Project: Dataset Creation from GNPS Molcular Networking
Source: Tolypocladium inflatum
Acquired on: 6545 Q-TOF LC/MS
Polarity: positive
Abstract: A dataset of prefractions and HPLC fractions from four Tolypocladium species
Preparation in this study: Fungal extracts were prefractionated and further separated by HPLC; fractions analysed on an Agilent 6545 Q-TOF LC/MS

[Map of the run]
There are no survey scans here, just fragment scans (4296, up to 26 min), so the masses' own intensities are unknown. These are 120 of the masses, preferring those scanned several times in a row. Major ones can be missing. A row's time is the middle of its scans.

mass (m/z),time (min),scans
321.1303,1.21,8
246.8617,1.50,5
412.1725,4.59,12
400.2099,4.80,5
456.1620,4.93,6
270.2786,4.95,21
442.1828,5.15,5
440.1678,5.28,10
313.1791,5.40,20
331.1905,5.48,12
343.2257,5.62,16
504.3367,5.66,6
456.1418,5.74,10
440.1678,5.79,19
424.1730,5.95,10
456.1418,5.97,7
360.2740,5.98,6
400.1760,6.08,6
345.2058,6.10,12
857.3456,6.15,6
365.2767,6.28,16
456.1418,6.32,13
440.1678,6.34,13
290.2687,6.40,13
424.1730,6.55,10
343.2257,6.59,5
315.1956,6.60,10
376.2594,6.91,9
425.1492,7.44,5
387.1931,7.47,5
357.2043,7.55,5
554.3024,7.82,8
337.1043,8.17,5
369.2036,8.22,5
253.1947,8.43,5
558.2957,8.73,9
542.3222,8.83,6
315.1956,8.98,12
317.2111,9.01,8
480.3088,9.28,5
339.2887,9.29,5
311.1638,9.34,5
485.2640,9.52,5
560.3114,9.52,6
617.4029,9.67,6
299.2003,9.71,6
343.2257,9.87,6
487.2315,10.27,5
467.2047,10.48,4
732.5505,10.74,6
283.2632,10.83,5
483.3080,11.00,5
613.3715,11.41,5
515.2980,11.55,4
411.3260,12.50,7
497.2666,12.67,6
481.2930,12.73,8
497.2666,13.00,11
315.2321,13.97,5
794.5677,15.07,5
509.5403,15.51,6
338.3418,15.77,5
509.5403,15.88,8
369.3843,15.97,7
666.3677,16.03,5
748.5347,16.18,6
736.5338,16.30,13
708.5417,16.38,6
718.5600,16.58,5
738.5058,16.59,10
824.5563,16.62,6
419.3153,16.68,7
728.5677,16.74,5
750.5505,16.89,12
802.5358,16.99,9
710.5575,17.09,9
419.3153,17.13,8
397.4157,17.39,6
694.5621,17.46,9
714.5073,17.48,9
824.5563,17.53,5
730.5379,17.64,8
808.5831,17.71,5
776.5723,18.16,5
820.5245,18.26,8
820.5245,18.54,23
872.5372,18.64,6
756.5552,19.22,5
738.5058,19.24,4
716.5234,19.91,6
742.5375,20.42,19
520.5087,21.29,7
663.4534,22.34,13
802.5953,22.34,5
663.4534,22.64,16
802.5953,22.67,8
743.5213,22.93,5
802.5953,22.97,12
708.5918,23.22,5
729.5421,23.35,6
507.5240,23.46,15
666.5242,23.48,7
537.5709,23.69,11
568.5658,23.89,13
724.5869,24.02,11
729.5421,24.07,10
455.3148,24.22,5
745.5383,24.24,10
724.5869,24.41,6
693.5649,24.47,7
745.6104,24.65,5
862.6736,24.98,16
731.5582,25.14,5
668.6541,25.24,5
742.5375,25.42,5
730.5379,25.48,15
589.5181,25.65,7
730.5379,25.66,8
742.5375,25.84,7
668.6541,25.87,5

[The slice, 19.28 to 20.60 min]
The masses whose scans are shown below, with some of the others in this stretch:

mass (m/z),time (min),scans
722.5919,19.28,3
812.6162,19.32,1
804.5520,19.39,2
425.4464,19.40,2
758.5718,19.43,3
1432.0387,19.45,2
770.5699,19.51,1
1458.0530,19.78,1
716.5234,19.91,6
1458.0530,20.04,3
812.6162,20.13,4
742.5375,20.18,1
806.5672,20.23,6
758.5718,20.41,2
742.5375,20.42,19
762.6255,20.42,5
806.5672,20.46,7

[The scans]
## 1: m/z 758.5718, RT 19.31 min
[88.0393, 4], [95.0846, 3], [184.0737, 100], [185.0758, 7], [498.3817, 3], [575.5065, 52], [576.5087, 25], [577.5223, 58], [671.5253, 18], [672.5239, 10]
Lipid: PC 34:2 (C42H80NO8P, [M+H]+). Sum composition; the individual chains are not resolved.
Fragment ions:
- 184.0737: C5H15NO4P+
- 575.5065: C40H65NO+•
- 577.5223: C40H67NO+•

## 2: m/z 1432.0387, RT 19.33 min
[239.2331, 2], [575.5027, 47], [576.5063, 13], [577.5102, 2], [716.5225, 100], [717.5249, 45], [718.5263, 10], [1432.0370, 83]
Best ion formula, uncertain: C78H149N2O16P2+. This ion alone may not settle the call. Much of the strong signal is not assigned to this ion.

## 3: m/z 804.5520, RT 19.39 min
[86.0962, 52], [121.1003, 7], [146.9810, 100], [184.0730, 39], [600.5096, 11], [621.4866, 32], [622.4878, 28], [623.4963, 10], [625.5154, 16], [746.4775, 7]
Likely formula C44H80NO8P ([M+Na]+, ion C44H80NNaO8P+). (p = 0.89). Likely class: Glycerophospholipids.
Fragment ions:
- 86.0962: C5H12N+
- 121.1003: C9H13+
- 146.9810: C2H5NaO4P+

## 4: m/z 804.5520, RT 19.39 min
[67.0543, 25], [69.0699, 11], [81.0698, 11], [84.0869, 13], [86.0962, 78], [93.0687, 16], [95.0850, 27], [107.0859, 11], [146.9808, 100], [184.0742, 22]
Likely formula C44H80NO8P ([M+Na]+, ion C44H80NNaO8P+). (p = 0.88).
Fragment ions:
- 67.0543: C5H7+
- 69.0699: C5H9+
- 81.0698: C6H9+
- 86.0962: C5H12N+
- 95.0850: C7H11+
- 107.0859: C8H11+
- 146.9808: C2H5NaO4P+

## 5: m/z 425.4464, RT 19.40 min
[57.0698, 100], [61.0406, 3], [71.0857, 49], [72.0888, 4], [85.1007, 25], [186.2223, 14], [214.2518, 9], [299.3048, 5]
Tentatively 1-dodecyl-3-tetradecylurea, CCCCCCCCCCCCCCNC(=O)NCCCCCCCCCCCC or a related isomer (C27H56N2O, [M+H]+). (p = 0.51).
Fragment ions:
- 57.0698: C4H9+
- 71.0857: C5H11+
- 85.1007: C6H13+
- 186.2223: C12H28N+
- 299.3048: C18H39N2O+
Chance of each structure for C27H56N2O [M+H]+:
- 1-dodecyl-3-tetradecylurea, CCCCCCCCCCCCCCNC(=O)NCCCCCCCCCCCC: 0.37
- something else: 0.63

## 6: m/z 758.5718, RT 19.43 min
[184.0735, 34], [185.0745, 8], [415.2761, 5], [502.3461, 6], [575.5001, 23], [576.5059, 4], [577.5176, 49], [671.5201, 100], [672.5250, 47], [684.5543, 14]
Best ion formula, uncertain: C42H81NO8P+. This scan alone may not settle the call.

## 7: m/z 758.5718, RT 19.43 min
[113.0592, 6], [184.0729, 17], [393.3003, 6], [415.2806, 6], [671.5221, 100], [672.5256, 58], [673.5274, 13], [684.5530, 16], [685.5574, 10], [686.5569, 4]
Best ion formula, uncertain: C42H81NO8P+. This scan alone may not settle the call.

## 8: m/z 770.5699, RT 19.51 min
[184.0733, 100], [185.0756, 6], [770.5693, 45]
Likely formula C43H80NO8P ([M+H]+, ion C43H81NO8P+). (p = 0.96). Likely class: Glycerophospholipids.
Fragment ions:
- 184.0733: C5H15NO4P+
- 770.5693: precursor

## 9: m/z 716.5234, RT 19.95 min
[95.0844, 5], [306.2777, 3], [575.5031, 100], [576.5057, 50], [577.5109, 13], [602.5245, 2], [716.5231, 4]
PE 34:2, C39H74NO8P, [M+H]+; phosphatidylethanolamine by its class-specific fragments.
Fragment ions:
- 575.5031: C37H67O4+
- 716.5231: precursor

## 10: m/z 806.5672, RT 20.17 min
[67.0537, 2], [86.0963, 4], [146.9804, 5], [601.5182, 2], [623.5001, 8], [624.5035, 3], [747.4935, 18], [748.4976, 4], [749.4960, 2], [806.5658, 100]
Best ion formula, uncertain: C44H82NNaO8P+. (p = 0.74). Likely class: Glycerophospholipids.
Fragment ions:
- 67.0537: C5H7+
- 86.0963: C5H12N+
- 747.4935: C41H73NaO8P+ loss of C3H9N
- 806.5658: precursor

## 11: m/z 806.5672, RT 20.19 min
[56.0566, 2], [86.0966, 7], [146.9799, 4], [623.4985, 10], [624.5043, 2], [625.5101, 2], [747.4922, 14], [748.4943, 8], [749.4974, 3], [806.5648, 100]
Likely the lipid PC 36:3 (C44H82NO8P, [M+Na]+).

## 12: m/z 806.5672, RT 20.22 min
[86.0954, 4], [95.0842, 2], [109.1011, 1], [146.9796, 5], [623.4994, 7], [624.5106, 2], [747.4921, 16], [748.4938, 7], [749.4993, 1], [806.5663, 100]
Best ion formula, uncertain: C44H82NNaO8P+. (p = 0.74). Likely class: Glycerophospholipids.
Fragment ions:
- 109.1011: C8H13+
- 747.4921: C41H73NaO8P+ loss of C3H9N
- 806.5663: precursor

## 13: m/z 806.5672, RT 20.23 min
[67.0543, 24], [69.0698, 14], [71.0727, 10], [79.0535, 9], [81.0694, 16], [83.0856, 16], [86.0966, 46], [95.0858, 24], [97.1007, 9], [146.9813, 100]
Likely formula C44H82NO8P ([M+Na]+, ion C44H82NNaO8P+). (p = 0.76). Likely class: Glycerophospholipids.
Fragment ions:
- 67.0543: C5H7+
- 69.0698: C5H9+
- 79.0535: C6H7+
- 81.0694: C6H9+
- 83.0856: C6H11+
- 86.0966: C5H12N+
- 95.0858: C7H11+
- 97.1007: C7H13+
- 146.9813: C2H5NaO4P+

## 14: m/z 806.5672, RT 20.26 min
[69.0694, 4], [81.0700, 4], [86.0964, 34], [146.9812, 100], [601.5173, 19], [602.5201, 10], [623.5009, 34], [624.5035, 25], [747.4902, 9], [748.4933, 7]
Likely formula C44H82NO8P ([M+Na]+, ion C44H82NNaO8P+). (p = 0.82). Likely class: Glycerophospholipids.
Fragment ions:
- 86.0964: C5H12N+
- 146.9812: C2H5NaO4P+

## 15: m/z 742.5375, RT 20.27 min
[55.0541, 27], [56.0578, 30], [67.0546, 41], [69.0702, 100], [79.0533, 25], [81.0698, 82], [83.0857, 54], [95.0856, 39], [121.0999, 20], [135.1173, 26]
The ion is C41H77NO8P+. This scan alone may not settle the call. (p = 0.97).
Fragment ions:
- 55.0541: C4H7+
- 67.0546: C5H7+
- 69.0702: C5H9+
- 79.0533: C6H7+
- 81.0698: C6H9+
- 83.0857: C6H11+
- 95.0856: C7H11+
- 135.1173: C10H15+

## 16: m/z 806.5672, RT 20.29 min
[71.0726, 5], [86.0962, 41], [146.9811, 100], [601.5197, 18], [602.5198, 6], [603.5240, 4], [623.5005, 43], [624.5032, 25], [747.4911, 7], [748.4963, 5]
Likely formula C44H82NO8P ([M+Na]+, ion C44H82NNaO8P+). (p = 0.81). Likely class: Glycerophospholipids.
Fragment ions:
- 86.0962: C5H12N+
- 146.9811: C2H5NaO4P+
- 601.5197: C39H69O4+
- 747.4911: C41H73NaO8P+ loss of C3H9N

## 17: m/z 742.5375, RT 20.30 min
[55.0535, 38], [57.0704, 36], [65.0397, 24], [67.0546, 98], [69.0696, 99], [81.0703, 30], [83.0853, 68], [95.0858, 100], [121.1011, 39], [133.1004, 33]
Likely the lipid PE 36:3 (C41H76NO8P, [M+H]+). This scan alone may not settle the call. (p = 0.77).
Fragment ions:
- 55.0535: C4H7+
- 57.0704: C4H9+
- 67.0546: C5H7+
- 69.0696: C5H9+
- 81.0703: C6H9+
- 83.0853: C6H11+
- 95.0858: C7H11+
- 121.1011: C9H13+
- 133.1004: C10H13+

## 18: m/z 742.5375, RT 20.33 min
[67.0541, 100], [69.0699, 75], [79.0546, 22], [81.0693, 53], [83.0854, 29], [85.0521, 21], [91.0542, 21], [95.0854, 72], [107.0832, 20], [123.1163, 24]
Best ion formula, uncertain: C41H77NO8P+. (p = 0.54).
Fragment ions:
- 67.0541: C5H7+
- 69.0699: C5H9+
- 79.0546: C6H7+
- 81.0693: C6H9+
- 83.0854: C6H11+
- 91.0542: C7H7+
- 95.0854: C7H11+
- 123.1163: C9H15+

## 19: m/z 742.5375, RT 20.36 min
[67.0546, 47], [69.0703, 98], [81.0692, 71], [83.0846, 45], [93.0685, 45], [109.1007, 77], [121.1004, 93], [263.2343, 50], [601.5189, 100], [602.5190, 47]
PE 36:3, C41H76NO8P, [M+H]+; phosphatidylethanolamine by its class-specific fragments.
Fragment ions:
- 67.0546: C5H7+
- 69.0703: C5H9+
- 81.0692: C6H9+
- 83.0846: C6H11+
- 109.1007: C8H13+
- 121.1004: C9H13+
- 601.5189: C39H69O4+

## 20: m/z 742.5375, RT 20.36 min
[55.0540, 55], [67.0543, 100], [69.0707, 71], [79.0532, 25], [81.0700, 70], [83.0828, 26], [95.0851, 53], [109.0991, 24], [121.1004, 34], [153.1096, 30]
Likely the lipid PE 36:3 (C41H76NO8P, [M+H]+). This scan alone may not settle the call. (p = 0.77).
Fragment ions:
- 55.0540: C4H7+
- 67.0543: C5H7+
- 69.0707: C5H9+
- 81.0700: C6H9+
- 95.0851: C7H11+
- 121.1004: C9H13+

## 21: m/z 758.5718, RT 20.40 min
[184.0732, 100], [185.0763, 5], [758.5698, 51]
Likely the lipid PC 34:2 (C42H80NO8P, [M+H]+). (p = 0.80).
Fragment ions:
- 184.0732: C5H15NO4P+
- 758.5698: precursor

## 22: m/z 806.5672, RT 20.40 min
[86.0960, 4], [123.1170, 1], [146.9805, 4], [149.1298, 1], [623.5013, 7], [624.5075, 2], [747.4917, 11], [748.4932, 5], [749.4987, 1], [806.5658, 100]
Best ion formula, uncertain: C44H82NNaO8P+. (p = 0.74). Likely class: Glycerophospholipids.
Fragment ions:
- 86.0960: C5H12N+
- 123.1170: C9H15+
- 747.4917: C41H73NaO8P+ loss of C3H9N
- 806.5658: precursor

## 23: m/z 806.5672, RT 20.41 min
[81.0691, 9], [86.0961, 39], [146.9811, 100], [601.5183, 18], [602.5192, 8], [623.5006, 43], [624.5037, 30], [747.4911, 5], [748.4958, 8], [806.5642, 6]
Likely formula C44H82NO8P ([M+Na]+, ion C44H82NNaO8P+). (p = 0.82). Likely class: Glycerophospholipids.
Fragment ions:
- 81.0691: C6H9+
- 86.0961: C5H12N+
- 146.9811: C2H5NaO4P+
- 747.4911: C41H73NaO8P+ loss of C3H9N
- 806.5642: precursor

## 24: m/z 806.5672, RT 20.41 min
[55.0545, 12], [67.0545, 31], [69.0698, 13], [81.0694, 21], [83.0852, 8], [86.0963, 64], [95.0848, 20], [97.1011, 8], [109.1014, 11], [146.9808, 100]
Likely formula C44H82NO8P ([M+Na]+, ion C44H82NNaO8P+). (p = 0.77). Likely class: Glycerophospholipids.
Fragment ions:
- 55.0545: C4H7+
- 67.0545: C5H7+
- 69.0698: C5H9+
- 81.0694: C6H9+
- 83.0852: C6H11+
- 86.0963: C5H12N+
- 95.0848: C7H11+
- 97.1011: C7H13+
- 109.1014: C8H13+
- 146.9808: C2H5NaO4P+

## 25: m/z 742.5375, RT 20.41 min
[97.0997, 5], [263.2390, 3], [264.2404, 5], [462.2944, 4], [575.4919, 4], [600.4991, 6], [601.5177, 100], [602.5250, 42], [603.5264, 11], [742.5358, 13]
Lipid: PE 36:3 (C41H76NO8P, [M+H]+). Sum composition; the individual chains are not resolved.
Fragment ions:
- 600.4991: C38H66NO4+
- 601.5177: C39H69O4+
- 602.5250: C39H70O4+•
- 742.5358: precursor

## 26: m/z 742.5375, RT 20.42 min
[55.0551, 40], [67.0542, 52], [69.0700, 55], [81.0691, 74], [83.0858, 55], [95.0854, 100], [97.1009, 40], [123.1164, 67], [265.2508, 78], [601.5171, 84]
PE 36:3, C41H76NO8P, [M+H]+; phosphatidylethanolamine by its class-specific fragments. Sum composition; the individual chains are not resolved.
Fragment ions:
- 55.0551: C4H7+
- 67.0542: C5H7+
- 69.0700: C5H9+
- 81.0691: C6H9+
- 83.0858: C6H11+
- 95.0854: C7H11+
- 97.1009: C7H13+
- 123.1164: C9H15+
- 601.5171: C39H69O4+

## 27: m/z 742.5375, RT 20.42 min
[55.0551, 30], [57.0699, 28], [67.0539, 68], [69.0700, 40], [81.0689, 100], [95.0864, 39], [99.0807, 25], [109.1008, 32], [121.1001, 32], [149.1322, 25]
Likely formula C41H76NO8P ([M+H]+, ion C41H77NO8P+). (p = 0.76).
Fragment ions:
- 55.0551: C4H7+
- 57.0699: C4H9+
- 67.0539: C5H7+
- 69.0700: C5H9+
- 81.0689: C6H9+
- 95.0864: C7H11+
- 99.0807: C6H11O+
- 109.1008: C8H13+
- 149.1322: C11H17+

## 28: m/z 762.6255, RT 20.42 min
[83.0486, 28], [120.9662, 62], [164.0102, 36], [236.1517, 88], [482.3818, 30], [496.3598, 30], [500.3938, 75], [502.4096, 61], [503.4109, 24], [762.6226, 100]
Best ion formula, uncertain: C46H84NO7+. This scan alone may not settle the call.

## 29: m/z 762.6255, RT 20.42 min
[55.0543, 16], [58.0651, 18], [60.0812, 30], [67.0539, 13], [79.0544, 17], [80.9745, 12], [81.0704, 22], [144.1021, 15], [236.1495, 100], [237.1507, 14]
Level 3: DGTS 36:3 | C46H83NO7 | [M+H]+.
Fragment ions:
- 55.0543: C4H7+
- 58.0651: C3H8N+
- 67.0539: C5H7+
- 79.0544: C6H7+
- 81.0704: C6H9+
- 144.1021: C7H14NO2+
- 236.1495: C10H22NO5+

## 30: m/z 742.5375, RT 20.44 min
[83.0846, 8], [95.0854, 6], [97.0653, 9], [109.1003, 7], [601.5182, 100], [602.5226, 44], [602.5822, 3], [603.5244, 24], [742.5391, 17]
Level 3: PE 36:3 | C41H76NO8P | [M+H]+. Sum composition; the individual chains are not resolved.
Fragment ions:
- 83.0846: C6H11+
- 95.0854: C7H11+
- 97.0653: C6H9O+
- 109.1003: C8H13+
- 601.5182: C39H69O4+
- 742.5391: precursor

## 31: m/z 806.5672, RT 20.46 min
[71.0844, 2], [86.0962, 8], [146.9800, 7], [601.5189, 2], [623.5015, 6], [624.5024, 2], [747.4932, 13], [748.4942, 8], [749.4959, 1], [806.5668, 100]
Best ion formula, uncertain: C44H82NNaO8P+. (p = 0.74). Likely class: Glycerophospholipids.
Fragment ions:
- 86.0962: C5H12N+
- 601.5189: C39H69O4+
- 747.4932: C41H73NaO8P+ loss of C3H9N
- 806.5668: precursor

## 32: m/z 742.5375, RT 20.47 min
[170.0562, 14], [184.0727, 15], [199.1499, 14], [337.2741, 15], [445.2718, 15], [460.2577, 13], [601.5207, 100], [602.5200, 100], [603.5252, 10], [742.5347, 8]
The ion is C41H77NO8P+. (p = 1.00). Likely class: Glycerophospholipids.
Fragment ions:
- 184.0727: C5H15NO4P+
- 337.2741: C21H37O3+
- 445.2718: C23H42O6P+
- 460.2577: C23H41O7P+•
- 601.5207: C39H69O4+
- 742.5347: precursor

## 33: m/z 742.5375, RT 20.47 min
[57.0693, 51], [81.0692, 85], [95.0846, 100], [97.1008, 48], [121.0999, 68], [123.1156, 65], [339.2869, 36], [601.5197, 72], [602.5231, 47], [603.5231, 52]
The ion is C41H77NO8P+.

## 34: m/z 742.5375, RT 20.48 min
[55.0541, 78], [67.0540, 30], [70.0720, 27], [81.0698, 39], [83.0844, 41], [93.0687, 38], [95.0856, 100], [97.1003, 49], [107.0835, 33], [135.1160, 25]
Likely the lipid PA 38:4 (C41H73O8P, [M+NH4]+). (p = 0.75).
Fragment ions:
- 55.0541: C4H7+
- 67.0540: C5H7+
- 81.0698: C6H9+
- 95.0856: C7H11+
- 97.1003: C7H13+
- 135.1160: C10H15+

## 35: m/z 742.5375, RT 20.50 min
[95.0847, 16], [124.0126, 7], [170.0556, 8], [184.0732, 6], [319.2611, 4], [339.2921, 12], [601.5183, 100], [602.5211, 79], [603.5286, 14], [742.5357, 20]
The ion is C41H77NO8P+. (p = 1.00). Likely class: Glycerophospholipids.
Fragment ions:
- 95.0847: C7H11+
- 184.0732: C5H15NO4P+
- 339.2921: C24H37N+•
- 601.5183: C39H69O4+
- 742.5357: precursor

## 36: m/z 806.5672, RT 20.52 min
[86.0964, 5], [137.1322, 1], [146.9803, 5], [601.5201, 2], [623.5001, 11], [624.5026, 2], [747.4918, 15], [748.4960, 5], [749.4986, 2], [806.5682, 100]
Best ion formula, uncertain: C44H82NNaO8P+. (p = 0.74). Likely class: Glycerophospholipids.
Fragment ions:
- 86.0964: C5H12N+
- 137.1322: C10H17+
- 601.5201: C39H69O4+
- 747.4918: C41H73NaO8P+ loss of C3H9N
- 806.5682: precursor

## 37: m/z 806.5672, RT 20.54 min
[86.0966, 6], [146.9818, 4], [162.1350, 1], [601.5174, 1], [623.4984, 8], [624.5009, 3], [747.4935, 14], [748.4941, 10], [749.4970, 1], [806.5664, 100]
Best ion formula, uncertain: C44H82NNaO8P+. (p = 0.74). Likely class: Glycerophospholipids.
Fragment ions:
- 86.0966: C5H12N+
- 146.9818: C2H5NaO4P+
- 747.4935: C41H73NaO8P+ loss of C3H9N
- 806.5664: precursor

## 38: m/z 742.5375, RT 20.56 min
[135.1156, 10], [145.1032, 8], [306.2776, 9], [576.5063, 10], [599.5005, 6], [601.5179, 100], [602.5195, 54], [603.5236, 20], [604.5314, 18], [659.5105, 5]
Level 3: PE 36:3 | C41H76NO8P | [M+H]+. Sum composition; the individual chains are not resolved.
Fragment ions:
- 601.5179: C39H69O4+
- 604.5314: C38H70NO4+

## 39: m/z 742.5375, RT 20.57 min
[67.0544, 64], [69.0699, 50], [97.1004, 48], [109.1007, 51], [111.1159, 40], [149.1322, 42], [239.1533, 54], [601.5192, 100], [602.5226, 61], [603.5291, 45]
phosphatidylethanolamine; PE 36:3; C41H76NO8P; [M+H]+. Only the total of carbons and double bonds is known.
Fragment ions:
- 67.0544: C5H7+
- 69.0699: C5H9+
- 97.1004: C7H13+
- 109.1007: C8H13+
- 111.1159: C8H15+
- 149.1322: C11H17+
- 601.5192: C39H69O4+

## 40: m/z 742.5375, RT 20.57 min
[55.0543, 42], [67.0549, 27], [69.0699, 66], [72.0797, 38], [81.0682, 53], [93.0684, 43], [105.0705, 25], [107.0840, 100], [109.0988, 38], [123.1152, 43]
Best ion formula, uncertain: C41H77NO8P+.

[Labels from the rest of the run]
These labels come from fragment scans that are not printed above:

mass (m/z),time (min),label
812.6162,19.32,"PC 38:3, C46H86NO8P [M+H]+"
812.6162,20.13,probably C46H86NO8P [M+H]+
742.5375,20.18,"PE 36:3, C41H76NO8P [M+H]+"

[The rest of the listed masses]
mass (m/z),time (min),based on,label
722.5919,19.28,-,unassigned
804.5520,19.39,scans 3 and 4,probably C44H80NO8P [M+Na]+
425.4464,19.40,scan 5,"tentatively 1-dodecyl-3-tetradecylurea or an isomer, C27H56N2O [M+H]+, usually a lab contaminant"
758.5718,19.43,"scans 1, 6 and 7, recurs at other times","PC 34:2, C42H80NO8P [M+H]+ (perhaps background, or a peak's tail)"
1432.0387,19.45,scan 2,tentatively C78H149N2O16P2+ (the spectrum may be mixed)
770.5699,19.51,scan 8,probably C43H80NO8P [M+H]+
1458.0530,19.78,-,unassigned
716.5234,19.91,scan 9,"PE 34:2, C39H74NO8P [M+H]+"
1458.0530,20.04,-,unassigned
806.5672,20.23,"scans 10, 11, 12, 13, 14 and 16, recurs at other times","likely PC 36:3, C44H82NO8P [M+Na]+ (perhaps background, or a peak's tail)"
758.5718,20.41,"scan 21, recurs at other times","likely PC 34:2, C42H80NO8P [M+H]+ (perhaps background, or a peak's tail)"
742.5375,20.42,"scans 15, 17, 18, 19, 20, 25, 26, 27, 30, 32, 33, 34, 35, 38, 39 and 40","likely PE 36:3, C41H76NO8P [M+H]+"
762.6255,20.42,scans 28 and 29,"DGTS 36:3, C46H83NO7 [M+H]+"
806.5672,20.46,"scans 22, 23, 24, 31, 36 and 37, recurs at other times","probably C44H82NO8P [M+Na]+ (perhaps background, or a peak's tail)"